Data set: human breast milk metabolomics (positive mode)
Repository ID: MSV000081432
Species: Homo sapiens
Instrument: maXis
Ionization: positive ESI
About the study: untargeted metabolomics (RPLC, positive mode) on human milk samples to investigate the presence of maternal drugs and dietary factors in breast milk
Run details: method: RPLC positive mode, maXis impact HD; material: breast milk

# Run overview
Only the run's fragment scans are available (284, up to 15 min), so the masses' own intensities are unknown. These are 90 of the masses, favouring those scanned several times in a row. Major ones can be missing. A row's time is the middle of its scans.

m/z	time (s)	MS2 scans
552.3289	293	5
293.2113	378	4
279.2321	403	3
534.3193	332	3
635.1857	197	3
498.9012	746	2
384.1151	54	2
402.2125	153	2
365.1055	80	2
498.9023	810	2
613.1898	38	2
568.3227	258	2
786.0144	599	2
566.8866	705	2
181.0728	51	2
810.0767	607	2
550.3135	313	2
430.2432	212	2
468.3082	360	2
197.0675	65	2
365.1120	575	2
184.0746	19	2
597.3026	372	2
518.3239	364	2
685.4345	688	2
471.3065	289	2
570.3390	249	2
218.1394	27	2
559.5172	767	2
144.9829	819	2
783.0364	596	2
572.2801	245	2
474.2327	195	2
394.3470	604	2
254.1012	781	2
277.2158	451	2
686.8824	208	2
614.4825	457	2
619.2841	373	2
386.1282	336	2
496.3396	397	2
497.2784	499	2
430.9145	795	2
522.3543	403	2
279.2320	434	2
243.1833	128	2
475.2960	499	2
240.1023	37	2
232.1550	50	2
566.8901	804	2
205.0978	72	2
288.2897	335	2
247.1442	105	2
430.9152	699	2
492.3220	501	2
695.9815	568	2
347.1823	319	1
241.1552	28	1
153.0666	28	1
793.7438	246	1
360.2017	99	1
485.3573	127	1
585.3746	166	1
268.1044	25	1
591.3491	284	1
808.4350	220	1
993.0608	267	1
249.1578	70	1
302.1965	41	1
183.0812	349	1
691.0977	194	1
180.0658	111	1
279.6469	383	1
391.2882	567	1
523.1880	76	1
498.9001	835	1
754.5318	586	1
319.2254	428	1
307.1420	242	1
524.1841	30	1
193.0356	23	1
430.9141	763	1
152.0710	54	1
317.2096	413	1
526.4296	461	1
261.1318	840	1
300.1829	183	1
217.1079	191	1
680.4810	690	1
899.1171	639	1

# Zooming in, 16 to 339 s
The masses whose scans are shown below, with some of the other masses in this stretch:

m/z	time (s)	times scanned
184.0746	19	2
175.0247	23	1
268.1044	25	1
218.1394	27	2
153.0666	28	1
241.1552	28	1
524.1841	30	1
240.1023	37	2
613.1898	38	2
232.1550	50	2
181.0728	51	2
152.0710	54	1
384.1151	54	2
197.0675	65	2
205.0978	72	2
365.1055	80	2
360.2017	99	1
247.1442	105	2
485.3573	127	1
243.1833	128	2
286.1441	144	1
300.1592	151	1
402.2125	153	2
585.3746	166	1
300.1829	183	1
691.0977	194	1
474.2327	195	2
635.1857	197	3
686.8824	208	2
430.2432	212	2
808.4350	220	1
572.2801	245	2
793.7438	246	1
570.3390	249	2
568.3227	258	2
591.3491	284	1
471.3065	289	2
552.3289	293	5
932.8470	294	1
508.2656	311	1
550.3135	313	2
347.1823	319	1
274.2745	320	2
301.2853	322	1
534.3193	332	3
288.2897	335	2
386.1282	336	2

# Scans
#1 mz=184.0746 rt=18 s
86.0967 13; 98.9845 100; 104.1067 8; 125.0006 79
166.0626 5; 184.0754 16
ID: C5H14NO4P, seen as [M+H]+. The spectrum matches Phosphocholine, C[N+](C)(C)CCOP(=O)([O-])O (MSI level 2).
Peaks: 86.0967 C5H12N+ (H3PO4 lost) | 98.9845 H4O4P+ (C5H11N lost) | 104.1067 C5H14NO+ choline | 125.0006 C2H6O4P+ (C3H9N lost) | 166.0626 C5H13NO3P+ (H2O lost) | 184.0754 precursor

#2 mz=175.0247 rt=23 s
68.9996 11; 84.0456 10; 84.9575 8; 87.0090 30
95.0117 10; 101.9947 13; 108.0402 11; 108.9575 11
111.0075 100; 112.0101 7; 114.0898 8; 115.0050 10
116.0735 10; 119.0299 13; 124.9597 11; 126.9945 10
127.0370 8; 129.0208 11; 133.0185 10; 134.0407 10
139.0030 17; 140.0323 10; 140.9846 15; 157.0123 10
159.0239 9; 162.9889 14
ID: Composition C6H7O6+; not identified further. Estimated probability 0.99.
Candidates for C6H8O7 [M+H-H2O]+, with the chance of each: Citric acid, O=C(O)CC(O)(CC(=O)O)C(=O)O, p=0.26 | other, p=0.74
Peaks: 87.0090 C3H3O3+ (C3H4O3 lost) | 95.0117 C5H3O2+ (CH4O4 lost) | 111.0075 C5H3O3+ (CH2O2 + H2O lost) | 157.0123 C6H5O5+ (H2O lost)

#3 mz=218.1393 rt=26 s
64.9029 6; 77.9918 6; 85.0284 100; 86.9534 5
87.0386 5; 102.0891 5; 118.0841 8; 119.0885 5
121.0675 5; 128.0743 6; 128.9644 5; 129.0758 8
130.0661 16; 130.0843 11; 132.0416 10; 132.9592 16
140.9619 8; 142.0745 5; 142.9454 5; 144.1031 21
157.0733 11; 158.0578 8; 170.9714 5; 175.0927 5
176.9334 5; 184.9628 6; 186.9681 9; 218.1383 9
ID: Composition C10H20NO4+; not identified further. Estimated probability 0.99.
Peaks: 85.0284 C4H5O2+ | 130.0661 C9H8N+ | 144.1031 C7H14NO2+ (C3H6O2 lost) | 218.1383 precursor

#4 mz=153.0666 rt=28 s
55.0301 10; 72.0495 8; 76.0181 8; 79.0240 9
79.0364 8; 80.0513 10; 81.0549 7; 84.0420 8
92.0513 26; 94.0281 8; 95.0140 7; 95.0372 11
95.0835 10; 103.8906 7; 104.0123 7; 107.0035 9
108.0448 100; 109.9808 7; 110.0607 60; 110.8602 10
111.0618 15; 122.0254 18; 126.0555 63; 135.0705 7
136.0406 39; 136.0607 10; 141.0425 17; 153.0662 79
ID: Likely formula C7H8N2O2 ([M+H]+, ion C7H9N2O2+). Estimated probability 0.90.
Candidates for C7H8N2O2 [M+H]+, with the chance of each: N1-Methyl-2-pyridone-5-carboxamide, Cn1cc(C(N)=O)ccc1=O, p=0.26 | other, p=0.74
Peaks: 55.0301 C2H3N2+ (C5H6O2 lost) | 80.0513 C5H6N+ (C2H3NO2 lost) | 92.0513 C6H6N+ (CH3NO2 lost) | 94.0281 C5H4NO+ (C2H5NO lost) | 95.0140 C5H3O2+ (C2H6N2 lost) | 108.0448 C6H6NO+ (CH3NO lost) | 110.0607 C6H8NO+ (HNCO lost) | 122.0254 C6H4NO2+ (CH5N lost) | 126.0555 C6H8NO2+ (HCN lost) | 136.0406 C7H6NO2+ (NH3 lost) | 153.0662 precursor

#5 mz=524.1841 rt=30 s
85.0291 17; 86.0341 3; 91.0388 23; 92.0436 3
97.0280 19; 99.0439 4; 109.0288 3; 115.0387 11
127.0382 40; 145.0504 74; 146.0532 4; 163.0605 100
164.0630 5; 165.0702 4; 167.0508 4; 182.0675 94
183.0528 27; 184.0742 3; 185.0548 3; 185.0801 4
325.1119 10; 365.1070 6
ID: Low-mass fragments fit 91.0388 C3H7O3+, 85.0291 C4H5O2+.

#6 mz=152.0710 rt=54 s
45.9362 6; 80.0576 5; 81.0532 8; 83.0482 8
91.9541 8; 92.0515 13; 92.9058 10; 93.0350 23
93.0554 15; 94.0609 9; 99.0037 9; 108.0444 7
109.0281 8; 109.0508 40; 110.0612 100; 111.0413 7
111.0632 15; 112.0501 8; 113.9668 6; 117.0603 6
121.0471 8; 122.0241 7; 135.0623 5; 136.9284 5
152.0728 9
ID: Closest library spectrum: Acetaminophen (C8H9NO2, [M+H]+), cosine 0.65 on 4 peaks; too weak to name it. Ranked ion formulas (unconfirmed): C8H10NO2+ 0.65. Top candidate: [M+H]+ of C8H9NO2. If C8H10NO2+: fragment formulas: 122.0241 C6H4NO2+, 110.0612 C6H8NO+, 109.0281 C6H5O2+, 108.0444 C6H6NO+, 93.0350 C6H5O+, 83.0482 C5H7O+. Mass differences fit C2H2O to 110.0612.

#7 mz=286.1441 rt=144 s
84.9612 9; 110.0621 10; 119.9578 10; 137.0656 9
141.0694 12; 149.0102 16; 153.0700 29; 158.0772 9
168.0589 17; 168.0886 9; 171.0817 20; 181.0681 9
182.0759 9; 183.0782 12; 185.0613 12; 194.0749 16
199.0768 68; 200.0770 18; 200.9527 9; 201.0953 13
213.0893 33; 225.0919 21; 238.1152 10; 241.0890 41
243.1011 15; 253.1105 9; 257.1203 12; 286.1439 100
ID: Likely formula C17H19NO3 ([M+H]+, ion C17H20NO3+). Estimated probability 0.92.
Candidates for C17H19NO3 [M+H]+, with the chance of each: Norhydrocodone, COc1ccc2c3c1OC1C(=O)CCC4C(C2)NCCC314, p=0.45 | COc1cc2c3c(c1)OC1C(O)C=CC4C(C2)NCCC341, p=0.10 | CC12CCC(=O)C3Oc4c(O)ccc5c4C31CCNC2C5, p=0.06 | Cc1cc(O)c2c3c1CC1NCCC34C(O2)C(=O)CCC14, p=0.06 | other, p=0.33
Peaks: 141.0694 C11H9+ | 153.0700 C12H9+ | 171.0817 C12H11O+ | 185.0613 C12H9O2+ | 199.0768 C13H11O2+ (C4H9NO lost) | 213.0893 C14H13O2+ (C3H7NO lost) | 225.0919 C15H13O2+ (C2H7NO lost) | 243.1011 C15H15O3+ (C2H5N lost) | 257.1203 C16H17O3+ (CH3N lost) | 286.1439 precursor

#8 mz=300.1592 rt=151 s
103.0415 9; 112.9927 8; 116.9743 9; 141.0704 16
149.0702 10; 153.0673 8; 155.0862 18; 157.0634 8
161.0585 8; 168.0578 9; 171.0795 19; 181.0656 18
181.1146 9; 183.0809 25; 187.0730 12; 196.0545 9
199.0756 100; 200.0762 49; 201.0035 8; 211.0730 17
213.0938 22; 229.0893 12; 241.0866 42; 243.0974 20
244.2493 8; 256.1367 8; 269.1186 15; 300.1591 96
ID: Composition C18H22NO3+; not identified further. Estimated probability 1.00.
Peaks: 141.0704 C11H9+ | 155.0862 C12H11+ | 161.0585 C10H9O2+ | 171.0795 C12H11O+ | 181.0656 C13H9O+ | 183.0809 C13H11O+ | 199.0756 C13H11O2+ | 241.0866 C15H13O3+ (C3H9N lost) | 269.1186 C17H17O3+ (CH5N lost) | 300.1591 precursor

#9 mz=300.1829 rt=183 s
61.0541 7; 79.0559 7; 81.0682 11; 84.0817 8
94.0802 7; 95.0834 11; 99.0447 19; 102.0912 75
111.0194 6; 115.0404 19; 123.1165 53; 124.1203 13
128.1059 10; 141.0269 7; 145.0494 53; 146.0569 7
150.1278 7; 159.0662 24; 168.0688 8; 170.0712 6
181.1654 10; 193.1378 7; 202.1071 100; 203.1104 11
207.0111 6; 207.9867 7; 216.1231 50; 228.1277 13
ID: Tentative composition C15H26NO5+. This scan alone may not settle the call. Estimated probability 0.79.
Peaks: 79.0559 C6H7+ | 84.0817 C5H10N+ | 99.0447 C5H7O2+ | 102.0912 C5H12NO+ | 115.0404 C5H7O3+ | 123.1165 C9H15+ | 128.1059 C7H14NO+ | 145.0494 C6H9O4+ | 150.1278 C10H16N+ | 159.0662 C7H11O4+ | 202.1071 C9H16NO4+ (C6H10O lost) | 216.1231 C10H18NO4+ (C5H8O lost)

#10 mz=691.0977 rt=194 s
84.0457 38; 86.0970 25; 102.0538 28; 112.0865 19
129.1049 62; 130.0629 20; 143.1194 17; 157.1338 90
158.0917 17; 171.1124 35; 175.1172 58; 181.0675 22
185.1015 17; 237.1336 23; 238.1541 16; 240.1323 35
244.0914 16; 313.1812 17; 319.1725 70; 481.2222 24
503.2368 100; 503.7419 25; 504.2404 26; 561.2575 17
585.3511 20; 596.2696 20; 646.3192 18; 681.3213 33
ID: Low-mass fragments fit 143.1194 C7H15N2O+, 102.0538 C4H8NO2+, 86.0970 C5H12N+, 84.0457 C4H6NO+. Commonly read as 86.0970 (leucine or isoleucine immonium), 84.0457 (glutamate or glutamine fragment), though other structures fit.

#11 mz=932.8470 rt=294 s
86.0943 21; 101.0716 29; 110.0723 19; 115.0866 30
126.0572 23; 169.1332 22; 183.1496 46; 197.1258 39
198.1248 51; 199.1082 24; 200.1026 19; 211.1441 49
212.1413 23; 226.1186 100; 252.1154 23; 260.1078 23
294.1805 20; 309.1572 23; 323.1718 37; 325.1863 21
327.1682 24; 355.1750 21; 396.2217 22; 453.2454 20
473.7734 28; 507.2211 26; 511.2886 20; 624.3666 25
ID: Low-mass fragments fit 115.0866 C5H11N2O+, 101.0716 C4H9N2O+.

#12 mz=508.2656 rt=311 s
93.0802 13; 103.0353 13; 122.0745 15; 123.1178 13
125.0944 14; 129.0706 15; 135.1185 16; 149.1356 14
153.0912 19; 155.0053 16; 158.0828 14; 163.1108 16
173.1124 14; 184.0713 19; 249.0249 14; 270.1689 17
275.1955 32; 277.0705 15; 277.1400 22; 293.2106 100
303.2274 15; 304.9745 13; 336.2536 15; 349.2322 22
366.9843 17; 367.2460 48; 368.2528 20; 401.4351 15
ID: Mass differences fit C2H8NO4P to 367.2460. Low-mass fragments fit 135.1185 C10H15+, 129.0706 C10H9+, 123.1178 C9H15+.

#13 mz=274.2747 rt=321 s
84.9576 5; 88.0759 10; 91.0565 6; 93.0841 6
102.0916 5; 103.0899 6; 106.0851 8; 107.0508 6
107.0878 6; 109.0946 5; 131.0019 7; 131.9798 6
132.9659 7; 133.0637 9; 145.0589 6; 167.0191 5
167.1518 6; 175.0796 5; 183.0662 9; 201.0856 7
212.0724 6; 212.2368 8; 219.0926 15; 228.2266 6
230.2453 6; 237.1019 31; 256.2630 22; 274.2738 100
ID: Tentative composition C16H36NO2+.

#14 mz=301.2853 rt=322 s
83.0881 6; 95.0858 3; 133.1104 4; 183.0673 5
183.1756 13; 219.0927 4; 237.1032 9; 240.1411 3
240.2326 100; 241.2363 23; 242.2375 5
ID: Likely lauramidopropyl dimethylamine oxide, CCCCCCCCCCCC(=O)NCCC[N+](C)(C)[O-] or a close isomer (C17H36N2O2, [M+H]+). Estimated probability 0.71. Class: Fatty Acyls.
Peaks: 183.1756 C12H23O+ | 240.2326 C15H30NO+ (C2H7NO lost)

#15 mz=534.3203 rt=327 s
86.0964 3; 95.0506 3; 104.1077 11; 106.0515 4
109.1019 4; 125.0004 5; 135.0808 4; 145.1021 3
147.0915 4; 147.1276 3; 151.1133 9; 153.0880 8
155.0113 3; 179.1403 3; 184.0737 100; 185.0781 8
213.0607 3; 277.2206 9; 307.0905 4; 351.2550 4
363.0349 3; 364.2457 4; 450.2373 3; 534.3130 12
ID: Tentatively the lipid PC 18:2 (C26H48NO8P, [M+H]+). Estimated probability 0.51.
Peaks: 104.1077 C5H14NO+ | 106.0515 C3H8NO3+ | 125.0004 C2H6O4P+ | 151.1133 C10H15O+ | 184.0737 C5H15NO4P+

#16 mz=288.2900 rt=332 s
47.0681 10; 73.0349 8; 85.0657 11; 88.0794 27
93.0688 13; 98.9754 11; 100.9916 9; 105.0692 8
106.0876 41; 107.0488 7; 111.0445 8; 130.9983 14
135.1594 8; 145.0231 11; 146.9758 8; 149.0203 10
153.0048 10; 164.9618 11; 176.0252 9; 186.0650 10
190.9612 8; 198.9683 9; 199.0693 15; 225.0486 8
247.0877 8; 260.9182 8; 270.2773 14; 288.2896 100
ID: Tentative composition C17H38NO2+.

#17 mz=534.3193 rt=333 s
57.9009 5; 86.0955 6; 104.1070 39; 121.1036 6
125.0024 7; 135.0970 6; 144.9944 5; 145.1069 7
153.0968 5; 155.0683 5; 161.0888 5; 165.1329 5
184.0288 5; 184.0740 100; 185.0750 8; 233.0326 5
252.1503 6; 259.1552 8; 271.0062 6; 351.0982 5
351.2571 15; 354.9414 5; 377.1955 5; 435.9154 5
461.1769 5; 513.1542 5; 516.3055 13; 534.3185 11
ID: Likely the lipid PC 18:2 (C26H48NO8P, [M+H]+). Estimated probability 0.76.
Peaks: 86.0955 C5H12N+ | 104.1070 C5H14NO+ | 184.0740 C5H15NO4P+ | 259.1552 C13H23O5+ | 516.3055 C26H47NO7P+ (H2O lost) | 534.3185 precursor

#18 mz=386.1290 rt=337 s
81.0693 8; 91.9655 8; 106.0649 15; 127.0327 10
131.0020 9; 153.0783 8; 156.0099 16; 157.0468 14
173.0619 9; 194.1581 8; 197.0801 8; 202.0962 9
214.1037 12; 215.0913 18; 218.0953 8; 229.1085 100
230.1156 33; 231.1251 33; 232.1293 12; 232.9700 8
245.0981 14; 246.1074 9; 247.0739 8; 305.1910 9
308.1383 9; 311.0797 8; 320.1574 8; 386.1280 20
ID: Likely formula C18H19N5O3S ([M+H]+, ion C18H20N5O3S+). Estimated probability 0.70.
Peaks: 81.0693 C6H9+ | 106.0649 C7H8N+ | 127.0327 C5H7N2S+ | 153.0783 C6H9N4O+ | 202.0962 C11H12N3O+ | 229.1085 C12H13N4O+ | 231.1251 C12H15N4O+ | 246.1074 C13H16N3S+ | 308.1383 C18H18N3O2+ (H2N2OS lost) | 386.1280 precursor

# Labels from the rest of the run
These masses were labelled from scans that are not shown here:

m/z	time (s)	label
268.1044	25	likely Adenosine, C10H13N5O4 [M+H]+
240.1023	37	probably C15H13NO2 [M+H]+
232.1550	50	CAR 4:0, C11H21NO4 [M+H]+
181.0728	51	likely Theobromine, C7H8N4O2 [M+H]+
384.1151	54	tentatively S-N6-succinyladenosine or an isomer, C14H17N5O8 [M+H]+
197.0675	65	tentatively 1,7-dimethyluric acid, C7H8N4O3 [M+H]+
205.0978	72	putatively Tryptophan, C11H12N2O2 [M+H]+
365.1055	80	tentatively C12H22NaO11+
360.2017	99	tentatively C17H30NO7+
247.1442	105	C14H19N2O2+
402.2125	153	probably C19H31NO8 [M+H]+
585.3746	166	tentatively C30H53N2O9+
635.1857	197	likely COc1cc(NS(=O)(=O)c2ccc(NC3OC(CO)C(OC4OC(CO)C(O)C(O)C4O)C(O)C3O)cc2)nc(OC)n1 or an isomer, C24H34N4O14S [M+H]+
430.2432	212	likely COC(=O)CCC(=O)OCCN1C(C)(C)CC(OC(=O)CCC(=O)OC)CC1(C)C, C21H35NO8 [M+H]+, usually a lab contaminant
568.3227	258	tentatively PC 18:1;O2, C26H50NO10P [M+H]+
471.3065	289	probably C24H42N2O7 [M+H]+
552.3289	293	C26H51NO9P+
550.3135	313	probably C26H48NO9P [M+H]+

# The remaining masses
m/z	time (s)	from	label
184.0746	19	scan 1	putatively Phosphocholine, C5H14NO4P [M+H]+
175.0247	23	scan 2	C6H7O6+
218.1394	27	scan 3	C10H20NO4+
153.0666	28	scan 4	probably C7H8N2O2 [M+H]+
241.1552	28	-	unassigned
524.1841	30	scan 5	unassigned
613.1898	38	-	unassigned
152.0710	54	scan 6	unassigned
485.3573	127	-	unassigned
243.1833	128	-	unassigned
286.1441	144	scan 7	probably C17H19NO3 [M+H]+
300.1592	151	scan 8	C18H22NO3+
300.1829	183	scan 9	tentatively C15H26NO5+
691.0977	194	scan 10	unassigned
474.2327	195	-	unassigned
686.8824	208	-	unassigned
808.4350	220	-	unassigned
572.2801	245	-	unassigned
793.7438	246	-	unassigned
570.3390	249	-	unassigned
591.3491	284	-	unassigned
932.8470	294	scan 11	unassigned
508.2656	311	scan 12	unassigned
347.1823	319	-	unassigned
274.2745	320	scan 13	tentatively C16H36NO2+
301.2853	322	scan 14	likely lauramidopropyl dimethylamine oxide or an isomer, C17H36N2O2 [M+H]+, usually a lab contaminant
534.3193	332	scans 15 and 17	likely PC 18:2, C26H48NO8P [M+H]+
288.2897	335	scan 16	tentatively C17H38NO2+
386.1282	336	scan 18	probably C18H19N5O3S [M+H]+